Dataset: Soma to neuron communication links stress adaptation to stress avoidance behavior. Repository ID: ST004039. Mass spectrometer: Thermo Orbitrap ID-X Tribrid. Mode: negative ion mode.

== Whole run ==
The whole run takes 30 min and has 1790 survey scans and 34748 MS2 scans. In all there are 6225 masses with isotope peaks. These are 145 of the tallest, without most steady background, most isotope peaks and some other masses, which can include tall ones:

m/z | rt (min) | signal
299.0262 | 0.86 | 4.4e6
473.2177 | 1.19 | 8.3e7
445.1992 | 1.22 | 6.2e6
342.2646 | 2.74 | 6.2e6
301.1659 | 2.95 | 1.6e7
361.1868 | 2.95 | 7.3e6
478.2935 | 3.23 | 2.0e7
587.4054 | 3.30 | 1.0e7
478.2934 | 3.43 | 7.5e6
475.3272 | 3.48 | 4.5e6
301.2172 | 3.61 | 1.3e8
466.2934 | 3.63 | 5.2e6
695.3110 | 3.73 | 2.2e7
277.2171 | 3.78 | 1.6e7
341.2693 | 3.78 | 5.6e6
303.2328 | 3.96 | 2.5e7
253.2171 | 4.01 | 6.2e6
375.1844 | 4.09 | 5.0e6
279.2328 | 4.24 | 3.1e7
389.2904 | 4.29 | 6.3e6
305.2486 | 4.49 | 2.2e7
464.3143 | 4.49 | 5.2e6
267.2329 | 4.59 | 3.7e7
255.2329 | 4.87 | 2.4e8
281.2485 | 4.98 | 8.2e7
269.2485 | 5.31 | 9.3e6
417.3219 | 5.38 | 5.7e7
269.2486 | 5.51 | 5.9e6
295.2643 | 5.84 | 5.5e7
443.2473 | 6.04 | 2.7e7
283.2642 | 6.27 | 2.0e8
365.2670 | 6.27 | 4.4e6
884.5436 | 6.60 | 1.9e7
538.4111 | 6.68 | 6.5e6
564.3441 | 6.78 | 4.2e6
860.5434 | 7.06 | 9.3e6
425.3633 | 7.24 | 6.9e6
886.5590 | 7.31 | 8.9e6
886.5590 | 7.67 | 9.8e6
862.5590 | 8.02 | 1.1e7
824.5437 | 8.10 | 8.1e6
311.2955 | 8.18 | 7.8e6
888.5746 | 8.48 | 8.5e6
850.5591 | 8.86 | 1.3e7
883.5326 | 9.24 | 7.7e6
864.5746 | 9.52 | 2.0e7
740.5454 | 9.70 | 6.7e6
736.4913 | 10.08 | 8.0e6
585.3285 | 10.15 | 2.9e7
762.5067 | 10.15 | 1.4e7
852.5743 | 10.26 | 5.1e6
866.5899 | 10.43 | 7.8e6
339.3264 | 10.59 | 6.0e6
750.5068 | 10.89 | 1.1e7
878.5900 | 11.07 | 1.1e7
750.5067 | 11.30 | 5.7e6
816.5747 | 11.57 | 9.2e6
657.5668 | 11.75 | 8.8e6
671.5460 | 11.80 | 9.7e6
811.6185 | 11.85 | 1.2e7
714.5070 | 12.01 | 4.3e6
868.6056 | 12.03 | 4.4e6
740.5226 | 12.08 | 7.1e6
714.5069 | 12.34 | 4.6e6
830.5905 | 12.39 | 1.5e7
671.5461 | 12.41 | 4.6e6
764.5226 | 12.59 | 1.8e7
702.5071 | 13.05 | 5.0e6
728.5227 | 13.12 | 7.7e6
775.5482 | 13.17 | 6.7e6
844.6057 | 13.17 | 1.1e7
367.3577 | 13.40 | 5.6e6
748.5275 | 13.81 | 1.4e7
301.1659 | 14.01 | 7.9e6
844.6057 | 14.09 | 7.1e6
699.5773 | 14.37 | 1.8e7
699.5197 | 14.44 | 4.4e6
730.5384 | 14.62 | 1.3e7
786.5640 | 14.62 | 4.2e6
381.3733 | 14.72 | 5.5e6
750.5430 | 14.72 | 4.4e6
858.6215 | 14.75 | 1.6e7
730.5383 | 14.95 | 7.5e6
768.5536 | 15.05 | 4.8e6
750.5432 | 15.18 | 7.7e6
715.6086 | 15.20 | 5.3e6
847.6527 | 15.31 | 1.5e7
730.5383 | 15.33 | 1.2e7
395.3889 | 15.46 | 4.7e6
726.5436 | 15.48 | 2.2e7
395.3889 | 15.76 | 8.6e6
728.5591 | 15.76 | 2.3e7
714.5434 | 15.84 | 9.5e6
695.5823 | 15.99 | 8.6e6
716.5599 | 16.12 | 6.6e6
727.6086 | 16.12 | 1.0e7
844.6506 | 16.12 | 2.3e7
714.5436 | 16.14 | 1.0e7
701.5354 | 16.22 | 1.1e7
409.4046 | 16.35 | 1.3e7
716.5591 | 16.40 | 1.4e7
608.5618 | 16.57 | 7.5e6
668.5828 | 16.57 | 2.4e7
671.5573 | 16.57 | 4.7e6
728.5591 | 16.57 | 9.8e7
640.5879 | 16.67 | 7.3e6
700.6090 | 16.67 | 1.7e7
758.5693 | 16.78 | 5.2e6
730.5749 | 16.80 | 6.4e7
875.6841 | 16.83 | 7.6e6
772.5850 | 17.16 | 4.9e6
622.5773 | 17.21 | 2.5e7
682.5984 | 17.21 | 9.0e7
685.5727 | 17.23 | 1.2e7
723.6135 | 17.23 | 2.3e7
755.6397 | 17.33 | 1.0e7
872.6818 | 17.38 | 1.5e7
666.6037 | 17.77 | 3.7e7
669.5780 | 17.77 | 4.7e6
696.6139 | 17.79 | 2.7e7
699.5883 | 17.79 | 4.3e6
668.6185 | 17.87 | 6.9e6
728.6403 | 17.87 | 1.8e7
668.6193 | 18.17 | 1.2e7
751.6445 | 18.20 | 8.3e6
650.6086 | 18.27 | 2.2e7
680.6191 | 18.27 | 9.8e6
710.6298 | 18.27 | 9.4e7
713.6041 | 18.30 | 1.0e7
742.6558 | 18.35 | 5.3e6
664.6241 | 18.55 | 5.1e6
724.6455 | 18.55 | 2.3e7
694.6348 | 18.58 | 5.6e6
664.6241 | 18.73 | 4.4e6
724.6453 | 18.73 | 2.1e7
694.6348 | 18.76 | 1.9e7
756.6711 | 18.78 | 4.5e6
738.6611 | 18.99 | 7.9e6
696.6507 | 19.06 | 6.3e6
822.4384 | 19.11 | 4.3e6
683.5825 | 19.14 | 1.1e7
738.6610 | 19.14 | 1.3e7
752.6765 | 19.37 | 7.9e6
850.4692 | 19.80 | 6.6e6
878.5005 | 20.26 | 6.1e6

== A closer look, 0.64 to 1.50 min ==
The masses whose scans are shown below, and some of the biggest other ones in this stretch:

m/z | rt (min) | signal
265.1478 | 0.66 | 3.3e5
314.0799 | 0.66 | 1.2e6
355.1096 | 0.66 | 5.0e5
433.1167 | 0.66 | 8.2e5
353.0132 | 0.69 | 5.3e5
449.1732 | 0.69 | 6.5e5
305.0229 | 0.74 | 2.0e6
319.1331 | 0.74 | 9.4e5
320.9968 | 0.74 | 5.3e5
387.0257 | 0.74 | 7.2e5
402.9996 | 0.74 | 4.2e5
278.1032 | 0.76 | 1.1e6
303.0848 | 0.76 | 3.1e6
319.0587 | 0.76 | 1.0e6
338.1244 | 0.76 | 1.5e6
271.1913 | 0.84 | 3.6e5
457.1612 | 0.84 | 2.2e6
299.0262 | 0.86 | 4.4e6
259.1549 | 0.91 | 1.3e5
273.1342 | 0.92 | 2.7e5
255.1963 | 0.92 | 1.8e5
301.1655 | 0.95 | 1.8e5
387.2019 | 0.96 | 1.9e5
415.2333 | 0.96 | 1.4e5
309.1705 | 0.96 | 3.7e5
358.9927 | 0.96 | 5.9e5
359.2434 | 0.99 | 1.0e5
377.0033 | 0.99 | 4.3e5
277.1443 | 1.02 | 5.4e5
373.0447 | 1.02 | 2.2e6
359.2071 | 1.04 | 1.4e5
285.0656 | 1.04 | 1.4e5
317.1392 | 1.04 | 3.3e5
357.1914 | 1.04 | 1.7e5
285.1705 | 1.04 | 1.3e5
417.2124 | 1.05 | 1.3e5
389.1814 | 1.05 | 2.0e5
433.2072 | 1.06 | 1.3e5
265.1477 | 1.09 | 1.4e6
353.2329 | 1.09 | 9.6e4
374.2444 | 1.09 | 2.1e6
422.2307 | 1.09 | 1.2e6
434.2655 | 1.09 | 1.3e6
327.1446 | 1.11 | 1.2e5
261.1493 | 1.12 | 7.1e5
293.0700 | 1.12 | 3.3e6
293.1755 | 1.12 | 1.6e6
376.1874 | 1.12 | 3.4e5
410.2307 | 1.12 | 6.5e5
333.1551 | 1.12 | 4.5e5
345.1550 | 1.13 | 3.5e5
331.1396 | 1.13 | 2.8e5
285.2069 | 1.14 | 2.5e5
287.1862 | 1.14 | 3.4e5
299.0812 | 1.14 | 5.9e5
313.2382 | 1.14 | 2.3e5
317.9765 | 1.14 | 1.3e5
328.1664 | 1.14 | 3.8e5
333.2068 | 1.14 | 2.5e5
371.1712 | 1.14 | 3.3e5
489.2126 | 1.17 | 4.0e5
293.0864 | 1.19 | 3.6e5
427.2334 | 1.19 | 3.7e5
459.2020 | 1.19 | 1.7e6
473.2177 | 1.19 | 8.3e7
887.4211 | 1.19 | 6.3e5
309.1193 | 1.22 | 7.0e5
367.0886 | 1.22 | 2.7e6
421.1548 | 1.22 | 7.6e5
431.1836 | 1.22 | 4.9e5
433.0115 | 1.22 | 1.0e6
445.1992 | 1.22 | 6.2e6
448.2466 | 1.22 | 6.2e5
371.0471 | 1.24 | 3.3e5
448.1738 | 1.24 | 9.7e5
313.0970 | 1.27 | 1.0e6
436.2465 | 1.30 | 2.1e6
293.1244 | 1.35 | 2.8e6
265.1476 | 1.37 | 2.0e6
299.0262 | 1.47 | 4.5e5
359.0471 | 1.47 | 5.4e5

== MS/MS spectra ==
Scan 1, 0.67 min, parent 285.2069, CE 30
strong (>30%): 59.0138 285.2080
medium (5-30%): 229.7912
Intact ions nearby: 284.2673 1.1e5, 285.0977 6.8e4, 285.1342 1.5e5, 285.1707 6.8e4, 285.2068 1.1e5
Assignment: The ion is C16H29O4-. A better scan would help confirm this. Estimated probability 0.96. The spectrum may be mixed.
Assigned peaks:
- 59.0138 C2H3O2-
- 285.2080 precursor

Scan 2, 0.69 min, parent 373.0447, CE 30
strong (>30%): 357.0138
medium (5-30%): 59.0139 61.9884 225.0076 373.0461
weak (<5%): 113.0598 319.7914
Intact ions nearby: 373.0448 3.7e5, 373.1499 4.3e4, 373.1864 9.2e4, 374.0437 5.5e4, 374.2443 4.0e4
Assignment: Candidate ion formulas, none certain: C12H13N4O8S-, score 0.13.

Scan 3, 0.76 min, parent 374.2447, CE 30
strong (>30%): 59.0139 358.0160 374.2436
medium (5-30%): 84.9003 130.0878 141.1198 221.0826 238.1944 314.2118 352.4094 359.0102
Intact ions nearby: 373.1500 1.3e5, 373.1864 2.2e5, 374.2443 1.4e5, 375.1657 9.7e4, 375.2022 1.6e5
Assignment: Tentative composition C21H32N3O3-. This ion alone may not settle the call. The spectrum may be mixed.

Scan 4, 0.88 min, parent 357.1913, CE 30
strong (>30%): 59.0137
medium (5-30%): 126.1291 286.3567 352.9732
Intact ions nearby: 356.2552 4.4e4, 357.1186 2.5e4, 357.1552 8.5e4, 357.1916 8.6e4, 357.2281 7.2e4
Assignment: The ion is C18H29O7-. Estimated probability 0.90.
Assigned peaks:
- 59.0137 C2H3O2-

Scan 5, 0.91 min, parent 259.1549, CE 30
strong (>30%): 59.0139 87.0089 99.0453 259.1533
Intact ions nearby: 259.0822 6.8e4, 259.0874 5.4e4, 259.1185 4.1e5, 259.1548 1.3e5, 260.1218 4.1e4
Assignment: The ion is C13H23O5-. Estimated probability 1.00.
Assigned peaks:
- 59.0139 C2H3O2-
- 87.0089 C3H3O3-
- 99.0453 C5H7O2-
- 259.1533 precursor

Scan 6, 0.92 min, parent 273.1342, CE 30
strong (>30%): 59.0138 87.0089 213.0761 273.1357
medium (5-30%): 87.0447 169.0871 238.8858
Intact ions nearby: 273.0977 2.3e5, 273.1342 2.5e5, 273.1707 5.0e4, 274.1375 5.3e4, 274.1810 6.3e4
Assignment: The ion is C13H21O6-. Estimated probability 1.00.
Assigned peaks:
- 59.0138 C2H3O2-
- 87.0089 C3H3O3-
- 87.0447 C4H7O2-
- 169.0871 C9H13O3-
- 213.0761 C10H13O5-
- 273.1357 precursor

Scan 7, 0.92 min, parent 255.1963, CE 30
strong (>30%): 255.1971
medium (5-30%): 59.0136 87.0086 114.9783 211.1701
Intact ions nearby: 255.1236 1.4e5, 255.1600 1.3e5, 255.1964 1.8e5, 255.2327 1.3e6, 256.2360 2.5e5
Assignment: The ion is C15H27O3-. Estimated probability 0.98.
Assigned peaks:
- 59.0136 C2H3O2-
- 87.0086 C3H3O3-
- 211.1701 C13H23O2-
- 255.1971 precursor

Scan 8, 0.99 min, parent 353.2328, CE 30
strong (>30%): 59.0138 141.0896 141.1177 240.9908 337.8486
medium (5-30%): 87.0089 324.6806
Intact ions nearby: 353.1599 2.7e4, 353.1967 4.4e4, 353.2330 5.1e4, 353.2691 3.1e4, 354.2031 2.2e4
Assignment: Tentative composition C20H33O5-. Much of the strong signal is not assigned to this ion. The spectrum may be mixed.

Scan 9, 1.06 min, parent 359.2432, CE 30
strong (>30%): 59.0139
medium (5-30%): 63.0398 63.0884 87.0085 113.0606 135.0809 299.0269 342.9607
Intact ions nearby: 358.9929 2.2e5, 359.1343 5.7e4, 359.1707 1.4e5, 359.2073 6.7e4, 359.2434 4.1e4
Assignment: The ion is C19H35O6-. This ion alone may not settle the call. Estimated probability 0.92.
Assigned peaks:
- 59.0139 C2H3O2-
- 87.0085 C3H3O3-
- 113.0606 C6H9O2-
- 135.0809 C9H11O-

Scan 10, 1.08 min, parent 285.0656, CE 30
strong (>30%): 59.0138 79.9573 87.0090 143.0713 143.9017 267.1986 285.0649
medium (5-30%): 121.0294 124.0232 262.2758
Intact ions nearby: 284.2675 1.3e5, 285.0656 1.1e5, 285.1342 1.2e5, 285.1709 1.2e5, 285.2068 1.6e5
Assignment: Unassigned. The spectrum may be mixed.

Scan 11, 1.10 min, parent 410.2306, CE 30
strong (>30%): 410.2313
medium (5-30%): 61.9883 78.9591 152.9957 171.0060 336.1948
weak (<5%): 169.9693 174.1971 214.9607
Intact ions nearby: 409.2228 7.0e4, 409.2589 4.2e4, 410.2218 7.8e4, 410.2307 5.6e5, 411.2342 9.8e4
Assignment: Tentative composition C18H37NO7P-. Estimated probability 0.74. Likely class: Glycerophospholipids.
Assigned peaks:
- 78.9591 O3P-
- 152.9957 C3H6O5P-
- 171.0060 C3H8O6P-
- 336.1948 C15H31NO5P-
- 410.2313 precursor

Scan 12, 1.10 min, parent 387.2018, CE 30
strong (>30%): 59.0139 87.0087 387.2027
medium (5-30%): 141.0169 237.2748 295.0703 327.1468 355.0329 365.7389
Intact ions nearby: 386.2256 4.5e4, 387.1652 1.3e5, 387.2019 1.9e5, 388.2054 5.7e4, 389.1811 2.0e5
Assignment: Tentative composition C19H31O8-. A better scan would help confirm this. Estimated probability 0.90.
Assigned peaks:
- 59.0139 C2H3O2-
- 87.0087 C3H3O3-
- 387.2027 precursor

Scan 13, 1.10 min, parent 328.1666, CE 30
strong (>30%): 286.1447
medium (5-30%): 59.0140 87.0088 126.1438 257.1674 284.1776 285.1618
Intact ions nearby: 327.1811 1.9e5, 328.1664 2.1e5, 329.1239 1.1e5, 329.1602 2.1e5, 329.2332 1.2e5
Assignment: Mass differences fit HNCO to 285.1618, CO2 to 284.1776. Candidate ion formulas, none certain: C18H22N3O3-, score 0.10.

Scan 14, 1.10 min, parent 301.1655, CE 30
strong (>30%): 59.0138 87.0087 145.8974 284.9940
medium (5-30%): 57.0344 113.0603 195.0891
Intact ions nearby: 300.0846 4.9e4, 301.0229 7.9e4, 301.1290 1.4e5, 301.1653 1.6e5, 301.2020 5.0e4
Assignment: Tentative composition C15H25O6-. Estimated probability 0.74. The spectrum may be mixed.
Assigned peaks:
- 57.0344 C3H5O-
- 59.0138 C2H3O2-
- 87.0087 C3H3O3-
- 113.0603 C6H9O2-

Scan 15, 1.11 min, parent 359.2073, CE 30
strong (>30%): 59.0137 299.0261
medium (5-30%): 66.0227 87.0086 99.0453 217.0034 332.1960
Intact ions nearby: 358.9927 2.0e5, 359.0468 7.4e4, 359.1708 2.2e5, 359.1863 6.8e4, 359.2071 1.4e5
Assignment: Tentative composition C18H31O7-. A better scan would help confirm this. Estimated probability 0.86. The spectrum may be mixed.
Assigned peaks:
- 59.0137 C2H3O2-
- 87.0086 C3H3O3-
- 99.0453 C5H7O2-

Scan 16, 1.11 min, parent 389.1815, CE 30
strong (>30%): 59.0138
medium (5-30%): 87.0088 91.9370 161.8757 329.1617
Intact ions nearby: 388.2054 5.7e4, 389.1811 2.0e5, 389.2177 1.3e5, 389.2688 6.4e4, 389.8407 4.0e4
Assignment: Tentative composition C18H29O9-. Estimated probability 0.63. The spectrum may be mixed.
Assigned peaks:
- 59.0138 C2H3O2-
- 87.0088 C3H3O3-

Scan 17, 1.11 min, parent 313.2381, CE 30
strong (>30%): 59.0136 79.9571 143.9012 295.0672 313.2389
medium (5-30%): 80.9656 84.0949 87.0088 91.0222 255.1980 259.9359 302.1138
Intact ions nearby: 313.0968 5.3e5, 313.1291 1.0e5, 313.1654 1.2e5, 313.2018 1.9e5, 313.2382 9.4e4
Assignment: Tentative composition C18H33O4-. A better scan would help confirm this. Much of the strong signal is not assigned to this ion. The spectrum may be mixed.

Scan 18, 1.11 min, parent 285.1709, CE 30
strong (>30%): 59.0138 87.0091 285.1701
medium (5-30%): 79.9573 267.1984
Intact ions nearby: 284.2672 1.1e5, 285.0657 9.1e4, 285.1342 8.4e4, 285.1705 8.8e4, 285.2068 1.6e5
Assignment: Tentative composition C15H25O5-. Estimated probability 0.62. The spectrum may be mixed.
Assigned peaks:
- 59.0138 C2H3O2-
- 87.0091 C3H3O3-
- 285.1701 precursor

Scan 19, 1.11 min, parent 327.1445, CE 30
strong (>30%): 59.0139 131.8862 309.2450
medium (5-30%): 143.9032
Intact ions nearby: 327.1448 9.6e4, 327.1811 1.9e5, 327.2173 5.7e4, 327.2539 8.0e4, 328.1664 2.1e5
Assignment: Tentative composition C16H23O7-. The spectrum may be mixed.

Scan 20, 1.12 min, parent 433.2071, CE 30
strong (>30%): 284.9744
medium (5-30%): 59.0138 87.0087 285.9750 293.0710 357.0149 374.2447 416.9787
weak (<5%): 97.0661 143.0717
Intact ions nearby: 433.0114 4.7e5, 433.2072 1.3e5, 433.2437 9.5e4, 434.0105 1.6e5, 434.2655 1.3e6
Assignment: Tentative composition C20H33O10-. This ion alone may not settle the call. Much of the strong signal is not assigned to this ion. The spectrum may be mixed.

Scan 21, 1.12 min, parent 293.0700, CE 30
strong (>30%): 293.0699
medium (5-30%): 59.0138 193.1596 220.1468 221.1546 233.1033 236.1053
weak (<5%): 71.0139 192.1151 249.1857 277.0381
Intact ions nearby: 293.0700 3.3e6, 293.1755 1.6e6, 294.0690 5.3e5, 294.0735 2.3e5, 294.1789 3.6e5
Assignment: No annotation.

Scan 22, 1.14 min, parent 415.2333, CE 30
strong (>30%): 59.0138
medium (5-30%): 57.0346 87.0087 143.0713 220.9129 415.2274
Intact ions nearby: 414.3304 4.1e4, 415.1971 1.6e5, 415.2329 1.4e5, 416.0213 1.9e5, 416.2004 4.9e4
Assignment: The ion is C21H35O8-. Estimated probability 0.99.
Assigned peaks:
- 57.0346 C3H5O-
- 59.0138 C2H3O2-
- 87.0087 C3H3O3-
- 143.0713 C7H11O3-

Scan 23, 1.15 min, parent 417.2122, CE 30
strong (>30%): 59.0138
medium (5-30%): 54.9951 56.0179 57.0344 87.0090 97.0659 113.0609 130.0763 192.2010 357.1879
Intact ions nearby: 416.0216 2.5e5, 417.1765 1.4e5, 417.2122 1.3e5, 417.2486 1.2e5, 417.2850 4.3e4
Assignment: The ion is C20H33O9-. Estimated probability 0.97.
Assigned peaks:
- 57.0344 C3H5O-
- 59.0138 C2H3O2-
- 87.0090 C3H3O3-
- 97.0659 C6H9O-
- 113.0609 C6H9O2-

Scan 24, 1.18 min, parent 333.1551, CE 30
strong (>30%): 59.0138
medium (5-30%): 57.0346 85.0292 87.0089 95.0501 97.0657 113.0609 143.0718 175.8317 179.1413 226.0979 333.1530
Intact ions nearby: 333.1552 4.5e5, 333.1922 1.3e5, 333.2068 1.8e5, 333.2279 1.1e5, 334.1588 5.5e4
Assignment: The ion is C15H25O8-. Estimated probability 0.98.
Assigned peaks:
- 57.0346 C3H5O-
- 59.0138 C2H3O2-
- 85.0292 C4H5O2-
- 87.0089 C3H3O3-
- 95.0501 C6H7O-
- 97.0657 C6H9O-
- 113.0609 C6H9O2-
- 143.0718 C7H11O3-
- 333.1530 precursor

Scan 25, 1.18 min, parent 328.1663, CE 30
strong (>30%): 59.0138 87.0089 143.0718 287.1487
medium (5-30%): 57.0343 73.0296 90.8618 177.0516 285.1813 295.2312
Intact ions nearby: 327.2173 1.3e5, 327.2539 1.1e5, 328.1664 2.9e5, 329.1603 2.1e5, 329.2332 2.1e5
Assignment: Unknown.

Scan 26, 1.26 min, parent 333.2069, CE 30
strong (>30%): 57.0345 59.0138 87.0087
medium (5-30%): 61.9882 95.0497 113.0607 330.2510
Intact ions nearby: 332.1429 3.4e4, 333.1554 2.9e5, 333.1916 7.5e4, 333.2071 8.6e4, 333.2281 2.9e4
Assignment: The ion is C20H29O4-. Estimated probability 0.94.
Assigned peaks:
- 57.0345 C3H5O-
- 59.0138 C2H3O2-
- 87.0087 C3H3O3-
- 95.0497 C6H7O-
- 113.0607 C6H9O2-

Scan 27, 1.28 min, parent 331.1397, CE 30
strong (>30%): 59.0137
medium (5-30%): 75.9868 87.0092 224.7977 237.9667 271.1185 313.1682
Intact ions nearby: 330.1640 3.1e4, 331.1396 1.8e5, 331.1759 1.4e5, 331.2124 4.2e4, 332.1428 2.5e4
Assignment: The ion is C15H23O8-. Estimated probability 0.99.
Assigned peaks:
- 59.0137 C2H3O2-
- 87.0092 C3H3O3-
- 271.1185 C13H19O6-

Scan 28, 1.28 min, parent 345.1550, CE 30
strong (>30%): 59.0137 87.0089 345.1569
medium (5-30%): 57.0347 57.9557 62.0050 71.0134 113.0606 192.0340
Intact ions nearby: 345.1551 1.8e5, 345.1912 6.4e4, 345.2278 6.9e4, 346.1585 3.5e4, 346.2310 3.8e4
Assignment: The ion is C16H25O8-. Estimated probability 0.97.
Assigned peaks:
- 57.0347 C3H5O-
- 59.0137 C2H3O2-
- 71.0134 C3H3O2-
- 87.0089 C3H3O3-
- 113.0606 C6H9O2-
- 345.1569 precursor

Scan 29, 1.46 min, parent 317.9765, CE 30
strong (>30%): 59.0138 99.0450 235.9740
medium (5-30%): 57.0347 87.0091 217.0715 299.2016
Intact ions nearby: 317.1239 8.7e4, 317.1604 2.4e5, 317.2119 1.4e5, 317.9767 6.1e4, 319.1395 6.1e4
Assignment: Not annotated. The spectrum may be mixed.

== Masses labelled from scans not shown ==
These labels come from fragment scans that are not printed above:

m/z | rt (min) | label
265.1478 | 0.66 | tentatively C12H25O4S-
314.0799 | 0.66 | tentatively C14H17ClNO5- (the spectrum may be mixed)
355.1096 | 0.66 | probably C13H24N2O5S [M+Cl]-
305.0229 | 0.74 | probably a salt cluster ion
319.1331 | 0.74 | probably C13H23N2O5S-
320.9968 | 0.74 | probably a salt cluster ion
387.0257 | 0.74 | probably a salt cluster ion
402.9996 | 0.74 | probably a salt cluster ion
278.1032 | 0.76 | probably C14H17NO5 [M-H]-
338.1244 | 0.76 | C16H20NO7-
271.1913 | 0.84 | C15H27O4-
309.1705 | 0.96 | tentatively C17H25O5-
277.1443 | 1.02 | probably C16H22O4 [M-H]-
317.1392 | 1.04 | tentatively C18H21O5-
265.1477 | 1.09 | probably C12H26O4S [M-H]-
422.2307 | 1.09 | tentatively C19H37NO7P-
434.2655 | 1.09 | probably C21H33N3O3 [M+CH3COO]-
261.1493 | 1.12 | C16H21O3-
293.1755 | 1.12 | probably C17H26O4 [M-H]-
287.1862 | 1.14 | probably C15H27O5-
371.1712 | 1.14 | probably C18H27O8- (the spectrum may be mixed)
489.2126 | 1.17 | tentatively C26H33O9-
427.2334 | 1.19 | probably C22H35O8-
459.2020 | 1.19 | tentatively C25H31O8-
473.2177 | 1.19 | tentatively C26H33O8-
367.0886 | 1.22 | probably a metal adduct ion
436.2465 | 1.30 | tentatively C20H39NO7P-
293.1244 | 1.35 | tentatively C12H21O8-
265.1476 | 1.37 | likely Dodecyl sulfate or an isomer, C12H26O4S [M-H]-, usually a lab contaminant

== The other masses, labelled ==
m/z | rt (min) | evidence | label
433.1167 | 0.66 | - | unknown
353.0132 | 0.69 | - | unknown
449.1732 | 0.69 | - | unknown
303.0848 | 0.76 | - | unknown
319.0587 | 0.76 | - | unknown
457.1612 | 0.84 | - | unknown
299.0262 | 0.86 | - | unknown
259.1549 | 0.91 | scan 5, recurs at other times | C13H23O5- (perhaps background, or a peak's tail)
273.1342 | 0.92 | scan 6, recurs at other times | C13H21O6- (perhaps background, or a peak's tail)
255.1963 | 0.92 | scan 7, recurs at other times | C15H27O3- (perhaps background, or a peak's tail)
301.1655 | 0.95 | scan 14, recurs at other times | tentatively C15H25O6- (the spectrum may be mixed) (perhaps background, or a peak's tail)
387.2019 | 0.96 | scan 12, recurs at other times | tentatively C19H31O8- (perhaps background, or a peak's tail)
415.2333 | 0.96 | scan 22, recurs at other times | C21H35O8- (perhaps background, or a peak's tail)
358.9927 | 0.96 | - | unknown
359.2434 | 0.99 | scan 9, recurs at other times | probably C19H35O6- (perhaps background, or a peak's tail)
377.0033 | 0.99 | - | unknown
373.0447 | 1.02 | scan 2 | unknown
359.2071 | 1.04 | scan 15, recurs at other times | tentatively C18H31O7- (the spectrum may be mixed) (perhaps background, or a peak's tail)
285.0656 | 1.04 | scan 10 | unknown
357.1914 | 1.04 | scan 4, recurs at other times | C18H29O7- (perhaps background, or a peak's tail)
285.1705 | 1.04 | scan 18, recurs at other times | tentatively C15H25O5- (the spectrum may be mixed) (perhaps background, or a peak's tail)
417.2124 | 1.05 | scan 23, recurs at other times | C20H33O9- (perhaps background, or a peak's tail)
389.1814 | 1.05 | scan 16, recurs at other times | tentatively C18H29O9- (the spectrum may be mixed) (perhaps background, or a peak's tail)
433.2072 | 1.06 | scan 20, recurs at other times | tentatively C20H33O10- (the spectrum may be mixed) (perhaps background, or a peak's tail)
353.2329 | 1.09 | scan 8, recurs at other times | tentatively C20H33O5- (the spectrum may be mixed) (perhaps background, or a peak's tail)
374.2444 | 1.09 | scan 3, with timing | probably [M-H]- of the molecule that gives 434.2655 (C21H33N3O3)
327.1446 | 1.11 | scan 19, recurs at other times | tentatively C16H23O7- (the spectrum may be mixed) (perhaps background, or a peak's tail)
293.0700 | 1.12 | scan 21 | unknown
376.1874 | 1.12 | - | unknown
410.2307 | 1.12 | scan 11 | tentatively C18H37NO7P-
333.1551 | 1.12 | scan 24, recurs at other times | C15H25O8- (perhaps background, or a peak's tail)
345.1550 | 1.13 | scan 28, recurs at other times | C16H25O8- (perhaps background, or a peak's tail)
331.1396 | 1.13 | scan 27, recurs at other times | C15H23O8- (perhaps background, or a peak's tail)
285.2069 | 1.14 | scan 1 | probably C16H29O4- (the spectrum may be mixed)
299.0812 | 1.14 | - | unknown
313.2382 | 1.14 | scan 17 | tentatively C18H33O4- (the spectrum may be mixed)
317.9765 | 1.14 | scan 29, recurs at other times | unknown (perhaps background, or a peak's tail)
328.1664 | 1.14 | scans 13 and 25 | unknown
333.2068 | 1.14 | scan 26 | C20H29O4-
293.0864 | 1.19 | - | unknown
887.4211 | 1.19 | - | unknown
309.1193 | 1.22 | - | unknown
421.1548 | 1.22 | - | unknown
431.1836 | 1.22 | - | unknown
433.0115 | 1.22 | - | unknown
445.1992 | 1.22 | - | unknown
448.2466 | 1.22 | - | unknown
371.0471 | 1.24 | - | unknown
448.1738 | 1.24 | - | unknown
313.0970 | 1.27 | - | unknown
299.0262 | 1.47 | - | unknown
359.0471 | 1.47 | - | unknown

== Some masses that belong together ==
- At 1.09 min, 2 masses probably come from one molecule, C21H33N3O3: 434.2655 [M+CH3COO]- and 374.2444 [M-H]-.